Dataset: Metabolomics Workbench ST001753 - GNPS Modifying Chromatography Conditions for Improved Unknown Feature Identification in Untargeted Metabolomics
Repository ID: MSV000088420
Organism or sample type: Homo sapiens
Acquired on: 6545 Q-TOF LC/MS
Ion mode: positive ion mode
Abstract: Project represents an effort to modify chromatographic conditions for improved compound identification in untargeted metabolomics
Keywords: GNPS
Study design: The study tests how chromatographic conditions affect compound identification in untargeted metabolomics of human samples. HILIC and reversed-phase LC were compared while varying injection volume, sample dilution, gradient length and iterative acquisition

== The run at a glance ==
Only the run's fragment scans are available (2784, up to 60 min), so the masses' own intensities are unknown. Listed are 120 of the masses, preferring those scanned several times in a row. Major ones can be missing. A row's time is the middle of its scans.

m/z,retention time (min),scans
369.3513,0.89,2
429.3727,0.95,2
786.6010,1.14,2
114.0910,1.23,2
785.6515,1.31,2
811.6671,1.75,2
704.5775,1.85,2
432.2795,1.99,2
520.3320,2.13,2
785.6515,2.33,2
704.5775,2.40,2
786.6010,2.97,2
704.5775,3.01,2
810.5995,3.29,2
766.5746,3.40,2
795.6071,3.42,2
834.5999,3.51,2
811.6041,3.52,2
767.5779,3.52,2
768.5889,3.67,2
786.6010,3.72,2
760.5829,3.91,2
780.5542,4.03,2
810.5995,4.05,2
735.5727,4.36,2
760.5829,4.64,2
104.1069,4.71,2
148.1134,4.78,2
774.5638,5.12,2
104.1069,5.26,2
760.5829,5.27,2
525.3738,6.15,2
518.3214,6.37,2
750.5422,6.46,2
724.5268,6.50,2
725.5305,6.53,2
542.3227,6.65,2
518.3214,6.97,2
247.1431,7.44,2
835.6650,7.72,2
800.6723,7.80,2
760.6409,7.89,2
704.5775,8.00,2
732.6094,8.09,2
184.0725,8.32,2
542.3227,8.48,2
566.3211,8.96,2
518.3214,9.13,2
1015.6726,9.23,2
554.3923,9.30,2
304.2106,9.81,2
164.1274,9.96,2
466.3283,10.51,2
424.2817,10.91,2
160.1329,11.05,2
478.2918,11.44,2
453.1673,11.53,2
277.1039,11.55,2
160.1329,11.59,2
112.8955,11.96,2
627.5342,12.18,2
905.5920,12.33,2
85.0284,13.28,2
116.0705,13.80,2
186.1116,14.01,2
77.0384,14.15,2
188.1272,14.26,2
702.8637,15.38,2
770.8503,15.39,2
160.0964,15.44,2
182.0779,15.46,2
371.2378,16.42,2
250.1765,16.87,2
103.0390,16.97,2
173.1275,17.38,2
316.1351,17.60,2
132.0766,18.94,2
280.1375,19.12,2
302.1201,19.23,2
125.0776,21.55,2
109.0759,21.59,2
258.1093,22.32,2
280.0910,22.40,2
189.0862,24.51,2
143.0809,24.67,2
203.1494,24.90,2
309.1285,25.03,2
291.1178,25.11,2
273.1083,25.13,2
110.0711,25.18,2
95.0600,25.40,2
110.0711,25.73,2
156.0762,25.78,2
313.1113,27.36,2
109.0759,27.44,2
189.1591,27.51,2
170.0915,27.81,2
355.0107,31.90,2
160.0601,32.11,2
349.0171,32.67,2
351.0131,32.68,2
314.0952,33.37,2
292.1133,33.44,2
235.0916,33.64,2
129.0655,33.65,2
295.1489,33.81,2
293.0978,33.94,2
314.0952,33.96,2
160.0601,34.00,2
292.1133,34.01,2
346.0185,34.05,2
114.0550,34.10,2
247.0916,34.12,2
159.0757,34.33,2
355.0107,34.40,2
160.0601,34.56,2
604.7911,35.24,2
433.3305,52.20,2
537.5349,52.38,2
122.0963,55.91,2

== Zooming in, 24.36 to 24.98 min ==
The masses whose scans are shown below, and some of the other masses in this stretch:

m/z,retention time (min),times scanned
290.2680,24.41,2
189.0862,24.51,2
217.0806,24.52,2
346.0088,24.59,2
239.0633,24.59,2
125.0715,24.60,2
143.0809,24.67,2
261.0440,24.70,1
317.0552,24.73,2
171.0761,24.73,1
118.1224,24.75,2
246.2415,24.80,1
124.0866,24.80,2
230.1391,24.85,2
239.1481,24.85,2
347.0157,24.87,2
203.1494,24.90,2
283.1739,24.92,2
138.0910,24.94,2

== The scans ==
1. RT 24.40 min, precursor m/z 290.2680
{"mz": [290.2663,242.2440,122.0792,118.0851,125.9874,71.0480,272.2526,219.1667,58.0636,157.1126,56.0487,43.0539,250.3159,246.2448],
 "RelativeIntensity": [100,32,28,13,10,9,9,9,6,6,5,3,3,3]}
Likely formula C16H35NO3 ([M+H]+, ion C16H36NO3+).

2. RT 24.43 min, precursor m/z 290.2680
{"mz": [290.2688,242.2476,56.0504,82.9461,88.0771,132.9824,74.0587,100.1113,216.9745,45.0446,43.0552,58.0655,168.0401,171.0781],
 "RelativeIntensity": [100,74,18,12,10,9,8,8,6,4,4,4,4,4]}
Likely formula C16H35NO3 ([M+H]+, ion C16H36NO3+). This scan alone may not settle the call. Confidence 0.75.
Annotated peaks:
290.2688 C16H36NO3+ (precursor)
242.2476 C15H32NO+ (CH4O2 lost)
100.1113 C6H14N+
58.0655 C3H8N+
56.0504 C3H6N+
43.0552 C3H7+

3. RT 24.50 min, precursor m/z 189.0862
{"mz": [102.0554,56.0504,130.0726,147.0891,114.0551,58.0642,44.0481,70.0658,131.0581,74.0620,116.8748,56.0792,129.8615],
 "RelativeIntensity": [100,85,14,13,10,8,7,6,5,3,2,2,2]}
Likely formula C7H12N2O4 ([M+H]+, ion C7H13N2O4+). Confidence 0.82. Class: Carboxylic acids and derivatives.
Annotated peaks:
114.0551 C5H8NO2+ (C2H5NO2 lost)
102.0554 C4H8NO2+ (C3H5NO2 lost)
70.0658 C4H8N+
58.0642 C3H8N+
56.0504 C3H6N+

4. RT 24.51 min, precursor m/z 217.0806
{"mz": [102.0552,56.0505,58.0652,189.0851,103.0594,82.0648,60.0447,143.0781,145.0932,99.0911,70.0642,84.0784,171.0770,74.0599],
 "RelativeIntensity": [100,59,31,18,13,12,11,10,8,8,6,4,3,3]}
Likely formula C8H12N2O5 ([M+H]+, ion C8H13N2O5+). Confidence 0.78. Class: Carboxylic acids and derivatives.
Annotated peaks:
102.0552 C4H8NO2+
99.0911 C5H11N2+
82.0648 C5H8N+
70.0642 C4H8N+
60.0447 C2H6NO+
58.0652 C3H8N+
Structure candidates, most likely first:
2-[4-(carboxymethyl)-3-oxopiperazin-1-yl]acetic acid, O=C(O)CN1CCN(CC(=O)O)C(=O)C1 as [M+H]+, p=29%
Ethylenediaminetriacetic acid, O=C(O)CNCCN(CC(=O)O)CC(=O)O as [M+H-H2O]+, p=18%
not listed, p=53%

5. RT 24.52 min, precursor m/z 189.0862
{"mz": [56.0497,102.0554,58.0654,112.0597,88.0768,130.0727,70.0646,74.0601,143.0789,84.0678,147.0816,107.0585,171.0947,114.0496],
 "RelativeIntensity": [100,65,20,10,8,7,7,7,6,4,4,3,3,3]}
Likely formula C7H12N2O4 ([M+H]+, ion C7H13N2O4+). Confidence 0.84. Class: Carboxylic acids and derivatives.
Annotated peaks:
102.0554 C4H8NO2+ (C3H5NO2 lost)
74.0601 C3H8NO+
70.0646 C4H8N+
58.0654 C3H8N+
56.0497 C3H6N+
Structure candidates for C7H12N2O4 [M+H]+, most likely first:
2-[3-(carboxymethyl)imidazolidin-1-yl]acetic acid, O=C(O)CN1CCN(CC(=O)O)C1, p=36%
not listed, p=64%

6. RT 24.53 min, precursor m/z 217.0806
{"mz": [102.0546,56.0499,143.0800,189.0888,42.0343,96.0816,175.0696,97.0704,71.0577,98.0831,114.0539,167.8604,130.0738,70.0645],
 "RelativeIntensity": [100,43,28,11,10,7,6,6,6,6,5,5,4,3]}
Likely formula C8H12N2O5 ([M+H]+, ion C8H13N2O5+). Confidence 0.94. Class: Carboxylic acids and derivatives.
Annotated peaks:
114.0539 C5H8NO2+
102.0546 C4H8NO2+
96.0816 C6H10N+
56.0499 C3H6N+
42.0343 C2H4N+
Structure candidates, most likely first:
2-[4-(carboxymethyl)-3-oxopiperazin-1-yl]acetic acid, O=C(O)CN1CCN(CC(=O)O)C(=O)C1 as [M+H]+, p=39%
Ethylenediaminetriacetic acid, O=C(O)CNCCN(CC(=O)O)CC(=O)O as [M+H-H2O]+, p=10%
not listed, p=51%

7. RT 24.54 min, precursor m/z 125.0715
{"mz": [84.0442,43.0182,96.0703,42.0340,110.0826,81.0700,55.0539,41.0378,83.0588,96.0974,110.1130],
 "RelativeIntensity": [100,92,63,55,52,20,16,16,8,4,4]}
Small ions: 84.0442 C4H6NO+, 81.0700 C6H9+, 55.0539 C4H7+, 43.0182 C2H3O+, 42.0340 C2H4N+, 41.0378 C3H5+. Possible markers: 84.0442 (glutamate or glutamine fragment).

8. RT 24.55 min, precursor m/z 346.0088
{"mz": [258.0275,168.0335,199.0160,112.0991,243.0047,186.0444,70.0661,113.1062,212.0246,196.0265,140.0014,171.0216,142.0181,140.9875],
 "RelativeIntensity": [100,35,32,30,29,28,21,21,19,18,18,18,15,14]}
Small ions: 113.1062 C6H13N2+.

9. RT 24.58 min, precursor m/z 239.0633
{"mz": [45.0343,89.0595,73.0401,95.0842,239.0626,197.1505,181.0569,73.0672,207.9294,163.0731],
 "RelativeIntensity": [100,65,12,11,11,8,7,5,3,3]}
Comes out with scan 4, and together they fit one molecule, C8H12N2O5, as [M+H]+ there and [M+Na]+ here. That would make the ion C8H12N2NaO5+.
Annotated peaks:
239.0626 C8H12N2NaO5+ (precursor)
181.0569 C6H10N2NaO3+ (C2H2O2 lost)
89.0595 C4H9O2+
73.0401 C2H5N2O+
45.0343 C2H5O+

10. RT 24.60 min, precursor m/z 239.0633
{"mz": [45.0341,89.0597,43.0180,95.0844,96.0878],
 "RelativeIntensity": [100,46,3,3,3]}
Elutes with scan 4, and together they fit one molecule, C8H12N2O5, as [M+H]+ there and [M+Na]+ here. The ion is then C8H12N2NaO5+.
Annotated peaks:
89.0597 C4H9O2+
45.0341 C2H5O+

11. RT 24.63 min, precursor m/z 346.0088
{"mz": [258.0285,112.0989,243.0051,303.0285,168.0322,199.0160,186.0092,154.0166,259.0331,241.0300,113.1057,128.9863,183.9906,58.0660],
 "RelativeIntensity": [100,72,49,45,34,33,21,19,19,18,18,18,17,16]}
Small ions: 58.0660 C3H8N+.

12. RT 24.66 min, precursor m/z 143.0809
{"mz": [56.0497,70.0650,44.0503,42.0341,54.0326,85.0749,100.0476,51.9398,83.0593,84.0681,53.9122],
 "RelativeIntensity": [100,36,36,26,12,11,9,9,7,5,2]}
Likely formula C6H10N2O2 ([M+H]+, ion C6H11N2O2+). Confidence 0.93.
Annotated peaks:
85.0749 C4H9N2+ (C2H2O2 lost)
83.0593 C4H7N2+ (C2H4O2 lost)
70.0650 C4H8N+ (C2H3NO2 lost)
56.0497 C3H6N+ (C3H5NO2 lost)
44.0503 C2H6N+ (C4H5NO2 lost)
42.0341 C2H4N+
Structure candidates for C6H10N2O2 [M+H]+, most likely first:
1,5,6,7,8,8a-hexahydro-[1,3]oxazolo[3,4-a]pyrazin-3-one, O=C1OCC2CNCCN12, p=28%
2-(3-methyl-2H-imidazol-1-yl)acetic acid, CN1C=CN(CC(=O)O)C1, p=5%
not listed, p=67%

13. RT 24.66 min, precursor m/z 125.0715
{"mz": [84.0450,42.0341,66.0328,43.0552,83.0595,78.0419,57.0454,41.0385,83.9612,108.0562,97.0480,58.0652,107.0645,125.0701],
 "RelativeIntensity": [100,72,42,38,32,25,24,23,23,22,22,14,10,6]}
Small ions: 84.0450 C4H6NO+, 83.0595 C4H7N2+, 58.0652 C3H8N+, 57.0454 C2H5N2+, 43.0552 C3H7+, 42.0341 C2H4N+, 41.0385 C3H5+. Possible markers: 84.0450 (glutamate or glutamine fragment).

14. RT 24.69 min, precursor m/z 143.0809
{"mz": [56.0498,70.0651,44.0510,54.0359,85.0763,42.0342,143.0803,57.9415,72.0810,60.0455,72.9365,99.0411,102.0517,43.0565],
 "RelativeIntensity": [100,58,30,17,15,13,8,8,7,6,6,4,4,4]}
Likely formula C6H10N2O2 ([M+H]+, ion C6H11N2O2+). Confidence 0.91.
Annotated peaks:
143.0803 C6H11N2O2+ (precursor)
85.0763 C4H9N2+ (C2H2O2 lost)
72.0810 C4H10N+ (C2HNO2 lost)
70.0651 C4H8N+ (C2H3NO2 lost)
56.0498 C3H6N+ (C3H5NO2 lost)
42.0342 C2H4N+
Structure candidates for C6H10N2O2 [M+H]+, most likely first:
1,5,6,7,8,8a-hexahydro-[1,3]oxazolo[3,4-a]pyrazin-3-one, O=C1OCC2CNCCN12, p=14%
2-(3-methyl-2H-imidazol-1-yl)acetic acid, CN1C=CN(CC(=O)O)C1, p=5%
not listed, p=81%

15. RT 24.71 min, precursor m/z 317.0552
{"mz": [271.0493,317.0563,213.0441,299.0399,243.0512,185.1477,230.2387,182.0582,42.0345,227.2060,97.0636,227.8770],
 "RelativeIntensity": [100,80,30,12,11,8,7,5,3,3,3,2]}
Neutral losses: CH2O2 to 271.0493. Formula candidates: C10H13N4O6S+, score 0.14.

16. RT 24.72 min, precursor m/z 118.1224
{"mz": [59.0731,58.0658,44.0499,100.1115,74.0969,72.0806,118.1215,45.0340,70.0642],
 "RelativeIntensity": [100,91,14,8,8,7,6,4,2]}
[M+H]+ of C6H15NO, probably N,N-Diethylethanolamine, CCN(CC)CCO. Confidence 0.80. Class: Organonitrogen compounds.
Annotated peaks:
118.1215 C6H16NO+ (precursor)
100.1115 C6H14N+ (H2O lost)
74.0969 C4H12N+ (C2H4O lost)
72.0806 C4H10N+ (C2H6O lost)
58.0658 C3H8N+ (C3H8O lost)
44.0499 C2H6N+ (C4H10O lost)
Structure candidates for C6H15NO [M+H]+, most likely first:
N,N-Diethylethanolamine, CCN(CC)CCO, p=80%
not listed, p=20%

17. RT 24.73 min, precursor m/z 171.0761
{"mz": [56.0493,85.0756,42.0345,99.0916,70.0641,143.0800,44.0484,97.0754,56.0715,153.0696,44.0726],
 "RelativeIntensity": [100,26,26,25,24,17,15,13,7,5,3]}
Likely formula C7H10N2O3 ([M+H]+, ion C7H11N2O3+). Confidence 0.77.
Annotated peaks:
99.0916 C5H11N2+ (C2O3 lost)
97.0754 C5H9N2+ (C2H2O3 lost)
85.0756 C4H9N2+ (C3H2O3 lost)
70.0641 C4H8N+
56.0493 C3H6N+
44.0484 C2H6N+
42.0345 C2H4N+
Structure candidates for C7H10N2O3 [M+H]+, most likely first:
6-oxo-1,4-diazabicyclo[2.2.2]octane-2-carboxylic acid, O=C(O)C1CN2CCN1C(=O)C2, p=26%
CN1CCN2C(=O)OC(=O)C2C1, p=5%
not listed, p=69%

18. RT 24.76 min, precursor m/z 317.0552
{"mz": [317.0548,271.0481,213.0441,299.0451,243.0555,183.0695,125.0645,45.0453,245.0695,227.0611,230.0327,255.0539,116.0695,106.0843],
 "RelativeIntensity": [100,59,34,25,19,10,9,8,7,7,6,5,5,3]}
Neutral losses: H2O to 299.0451, C2H2O3 to 243.0555. Small ions: 116.0695 C5H10NO2+.

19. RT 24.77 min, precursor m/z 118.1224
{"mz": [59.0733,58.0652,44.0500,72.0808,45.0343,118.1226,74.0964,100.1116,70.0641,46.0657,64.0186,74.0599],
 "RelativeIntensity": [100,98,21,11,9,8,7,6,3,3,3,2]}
[M+H]+ of C6H15NO, probably N,N-Diethylethanolamine, CCN(CC)CCO. Confidence 0.80.
Annotated peaks:
118.1226 C6H16NO+ (precursor)
100.1116 C6H14N+ (H2O lost)
74.0964 C4H12N+ (C2H4O lost)
72.0808 C4H10N+ (C2H6O lost)
58.0652 C3H8N+ (C3H8O lost)
45.0343 C2H5O+ (C4H11N lost)
44.0500 C2H6N+ (C4H10O lost)
Structure candidates for C6H15NO [M+H]+, most likely first:
N,N-Diethylethanolamine, CCN(CC)CCO, p=80%
not listed, p=20%

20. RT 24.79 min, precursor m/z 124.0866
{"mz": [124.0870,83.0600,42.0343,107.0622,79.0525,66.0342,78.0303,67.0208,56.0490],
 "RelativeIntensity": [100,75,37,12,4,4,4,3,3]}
Ion formula C6H10N3+; adduct and structure open. Confidence 1.00.
Annotated peaks:
124.0870 C6H10N3+ (precursor)
83.0600 C4H7N2+ (C2H3N lost)
66.0342 C4H4N+ (C2H6N2 lost)
42.0343 C2H4N+ (C4H6N2 lost)

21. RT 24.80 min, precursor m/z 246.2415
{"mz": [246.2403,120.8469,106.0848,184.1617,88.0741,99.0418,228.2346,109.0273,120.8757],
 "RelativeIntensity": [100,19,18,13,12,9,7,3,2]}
Best ion formula, uncertain: C14H32NO2+. This spectrum alone may not be enough to confirm it.

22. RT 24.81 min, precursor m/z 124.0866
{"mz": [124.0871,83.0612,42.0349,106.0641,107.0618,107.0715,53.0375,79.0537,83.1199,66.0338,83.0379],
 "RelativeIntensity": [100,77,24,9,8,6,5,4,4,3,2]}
Ion formula C6H10N3+; adduct and structure open. May be an in-source fragment. Confidence 0.91.
Annotated peaks:
124.0871 C6H10N3+ (precursor)
83.0612 C4H7N2+ (C2H3N lost)
66.0338 C4H4N+ (C2H6N2 lost)
53.0375 C4H5+ (C2H5N3 lost)

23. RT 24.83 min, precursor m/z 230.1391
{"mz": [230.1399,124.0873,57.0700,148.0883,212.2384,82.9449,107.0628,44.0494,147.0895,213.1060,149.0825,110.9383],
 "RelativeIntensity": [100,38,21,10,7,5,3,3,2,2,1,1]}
Best ion formula, uncertain: C12H16N5+. Confidence 0.54.
Annotated peaks:
230.1399 C12H16N5+ (precursor)
124.0873 C6H10N3+
57.0700 C4H9+
44.0494 C2H6N+

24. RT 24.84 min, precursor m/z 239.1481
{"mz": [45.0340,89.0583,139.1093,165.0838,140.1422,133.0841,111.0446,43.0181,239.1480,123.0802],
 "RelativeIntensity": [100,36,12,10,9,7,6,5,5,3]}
Best ion formula, uncertain: C10H23O6+. This spectrum alone may not be enough to confirm it. Confidence 0.83.
Annotated peaks:
239.1480 C10H23O6+ (precursor)
111.0446 C6H7O2+
45.0340 C2H5O+
43.0181 C2H3O+
Structure candidates for C10H22O6 [M+H]+, most likely first:
pentaethylene glycol, OCCOCCOCCOCCOCCO, p=47%
not listed, p=53%

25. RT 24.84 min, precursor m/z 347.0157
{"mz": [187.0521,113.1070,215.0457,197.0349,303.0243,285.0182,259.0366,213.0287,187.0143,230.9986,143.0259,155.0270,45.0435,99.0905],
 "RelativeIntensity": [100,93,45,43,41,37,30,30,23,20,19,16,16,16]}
Small ions: 113.1070 C6H13N2+, 99.0905 C5H11N2+.

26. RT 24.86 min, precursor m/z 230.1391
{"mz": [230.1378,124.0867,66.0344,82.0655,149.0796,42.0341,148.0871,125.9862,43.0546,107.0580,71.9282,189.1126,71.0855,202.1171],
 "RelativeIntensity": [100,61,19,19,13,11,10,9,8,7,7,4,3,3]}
Ion formula C12H16N5+; adduct and structure open. Confidence 0.94. Class: Diazines.
Annotated peaks:
230.1378 C12H16N5+ (precursor)
189.1126 C10H13N4+ (C2H3N lost)
148.0871 C8H10N3+ (C4H6N2 lost)
124.0867 C6H10N3+
82.0655 C5H8N+
71.0855 C5H11+
66.0344 C4H4N+
43.0546 C3H7+
42.0341 C2H4N+

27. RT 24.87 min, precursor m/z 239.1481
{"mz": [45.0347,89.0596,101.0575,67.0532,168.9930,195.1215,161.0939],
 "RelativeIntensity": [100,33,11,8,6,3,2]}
Best ion formula, uncertain: C10H23O6+. This spectrum alone may not be enough to confirm it.

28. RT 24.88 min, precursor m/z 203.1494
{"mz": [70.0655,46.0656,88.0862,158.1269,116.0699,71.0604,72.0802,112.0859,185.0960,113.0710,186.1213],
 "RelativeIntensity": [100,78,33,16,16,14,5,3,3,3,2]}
Likely formula C8H18N4O2 ([M+H]+, ion C8H19N4O2+). Confidence 0.99. Class: Carboxylic acids and derivatives.
Annotated peaks:
116.0699 C5H10NO2+ (C3H9N3 lost)
88.0862 C3H10N3+
72.0802 C4H10N+
71.0604 C3H7N2+
70.0655 C4H8N+
46.0656 C2H8N+

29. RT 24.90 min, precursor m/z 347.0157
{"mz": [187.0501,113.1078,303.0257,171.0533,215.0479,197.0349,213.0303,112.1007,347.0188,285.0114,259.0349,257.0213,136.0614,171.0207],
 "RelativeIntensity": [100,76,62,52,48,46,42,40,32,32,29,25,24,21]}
Neutral losses: CO2 to 303.0257. Small ions: 113.1078 C6H13N2+.

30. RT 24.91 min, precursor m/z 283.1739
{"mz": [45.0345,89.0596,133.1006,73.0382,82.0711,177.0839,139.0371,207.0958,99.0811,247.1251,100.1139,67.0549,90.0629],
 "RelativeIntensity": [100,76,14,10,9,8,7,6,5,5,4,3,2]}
Best ion formula, uncertain: C12H27O7+. This spectrum alone may not be enough to confirm it.

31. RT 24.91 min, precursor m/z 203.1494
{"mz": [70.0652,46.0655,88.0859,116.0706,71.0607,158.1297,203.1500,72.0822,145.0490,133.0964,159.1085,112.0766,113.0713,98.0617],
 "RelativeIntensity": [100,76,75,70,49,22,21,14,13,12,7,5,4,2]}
Likely formula C8H18N4O2 ([M+H]+, ion C8H19N4O2+). Confidence 0.98. Class: Carboxylic acids and derivatives.
Annotated peaks:
203.1500 C8H19N4O2+ (precursor)
133.0964 C5H13N2O2+ (C3H6N2 lost)
116.0706 C5H10NO2+ (C3H9N3 lost)
88.0859 C3H10N3+
71.0607 C3H7N2+
70.0652 C4H8N+
46.0655 C2H8N+

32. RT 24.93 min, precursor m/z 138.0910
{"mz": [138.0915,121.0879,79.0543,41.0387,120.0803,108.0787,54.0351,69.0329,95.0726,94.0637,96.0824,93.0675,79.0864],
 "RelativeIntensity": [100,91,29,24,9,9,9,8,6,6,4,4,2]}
Ion formula C8H12NO+; adduct and structure open. Confidence 1.00.
Annotated peaks:
138.0915 C8H12NO+ (precursor)
121.0879 C8H11N+•
120.0803 C8H10N+ (H2O lost)
79.0543 C6H7+ (C2H5NO lost)
69.0329 C4H5O+ (C4H7N lost)
41.0387 C3H5+ (C5H7NO lost)
Structure candidates, most likely first:
2,4,5-trimethyl-1-oxidopyridin-1-ium, Cc1cc(C)[n+]([O-])cc1C as [M+H]+, p=5%
1-hydroxy-2,3,4-trimethylpyridin-1-ium, Cc1cc[n+](O)c(C)c1C as [M]+, p=5%
2,4,6-Trimethylpyridine 1-oxide, Cc1cc(C)[n+]([O-])c(C)c1 as [M+H]+, p=4%
not listed, p=86%

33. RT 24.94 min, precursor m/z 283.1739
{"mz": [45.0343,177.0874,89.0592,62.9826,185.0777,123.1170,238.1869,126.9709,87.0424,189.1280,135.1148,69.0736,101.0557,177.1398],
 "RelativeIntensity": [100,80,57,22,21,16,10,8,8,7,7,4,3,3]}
Tentatively Hexaethylene glycol, OCCOCCOCCOCCOCCOCCO (C12H26O7, [M+H]+). This spectrum alone may not be enough to confirm it. Confidence 0.57.
Annotated peaks:
123.1170 C9H15+
89.0592 C4H9O2+
45.0343 C2H5O+
Structure candidates for C12H26O7 [M+H]+, most likely first:
Hexaethylene glycol, OCCOCCOCCOCCOCCOCCO, p=57%
not listed, p=43%

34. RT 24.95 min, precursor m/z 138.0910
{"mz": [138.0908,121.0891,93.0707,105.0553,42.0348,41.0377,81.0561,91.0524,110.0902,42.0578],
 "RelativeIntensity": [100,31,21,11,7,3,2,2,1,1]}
Ion formula C8H12NO+; adduct and structure open. Confidence 0.99.
Annotated peaks:
138.0908 C8H12NO+ (precursor)
121.0891 C8H11N+•
93.0707 C7H9+ (CH3NO lost)
42.0348 C2H4N+ (C6H8O lost)
41.0377 C3H5+ (C5H7NO lost)
Structure candidates, most likely first:
1-hydroxy-3,4,5-trimethylpyridin-1-ium, Cc1c[n+](O)cc(C)c1C as [M]+, p=24%
2,3,4-trimethyl-1-oxidopyridin-1-ium, Cc1cc[n+]([O-])c(C)c1C as [M+H]+, p=7%
CC1=CC=C(C=NO)CC1 as [M+H]+, p=6%
2,4,5-trimethyl-1-oxidopyridin-1-ium, Cc1cc(C)[n+]([O-])cc1C as [M+H]+, p=3%
not listed, p=60%

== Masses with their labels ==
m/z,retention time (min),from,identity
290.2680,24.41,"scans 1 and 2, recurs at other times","probably C16H35NO3 [M+H]+ (perhaps background, or a peak's tail)"
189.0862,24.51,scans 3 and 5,probably C7H12N2O4 [M+H]+
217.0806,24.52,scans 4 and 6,probably C8H12N2O5 [M+H]+
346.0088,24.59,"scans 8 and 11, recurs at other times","unknown (perhaps background, or a peak's tail)"
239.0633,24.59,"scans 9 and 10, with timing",probably [M+Na]+ of the molecule that gives 217.0806 (C8H12N2O5)
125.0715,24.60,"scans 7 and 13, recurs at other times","unknown (perhaps background, or a peak's tail)"
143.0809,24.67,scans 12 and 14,probably C6H10N2O2 [M+H]+
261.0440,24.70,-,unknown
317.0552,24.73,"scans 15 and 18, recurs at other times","unknown (perhaps background, or a peak's tail)"
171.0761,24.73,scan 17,probably C7H10N2O3 [M+H]+
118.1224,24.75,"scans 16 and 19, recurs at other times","likely N,N-Diethylethanolamine, C6H15NO [M+H]+, usually a lab contaminant (perhaps background, or a peak's tail)"
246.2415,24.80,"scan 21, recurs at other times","tentatively C14H32NO2+ (perhaps background, or a peak's tail)"
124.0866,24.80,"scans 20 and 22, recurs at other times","C6H10N3+ (perhaps background, or a peak's tail)"
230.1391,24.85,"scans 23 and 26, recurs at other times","tentatively C12H16N5+ (perhaps background, or a peak's tail)"
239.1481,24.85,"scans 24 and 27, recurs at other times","tentatively C10H23O6+ (perhaps background, or a peak's tail)"
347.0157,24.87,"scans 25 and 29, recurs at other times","unknown (perhaps background, or a peak's tail)"
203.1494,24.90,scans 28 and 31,probably C8H18N4O2 [M+H]+
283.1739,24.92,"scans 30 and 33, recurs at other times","tentatively Hexaethylene glycol, C12H26O7 [M+H]+, usually a lab contaminant (perhaps background, or a peak's tail)"
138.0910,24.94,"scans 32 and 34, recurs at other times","C8H12NO+ (perhaps background, or a peak's tail)"

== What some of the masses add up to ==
- At 24.52 min, 2 masses probably come from one molecule, C8H12N2O5: 217.0806 [M+H]+ and 239.0633 [M+Na]+.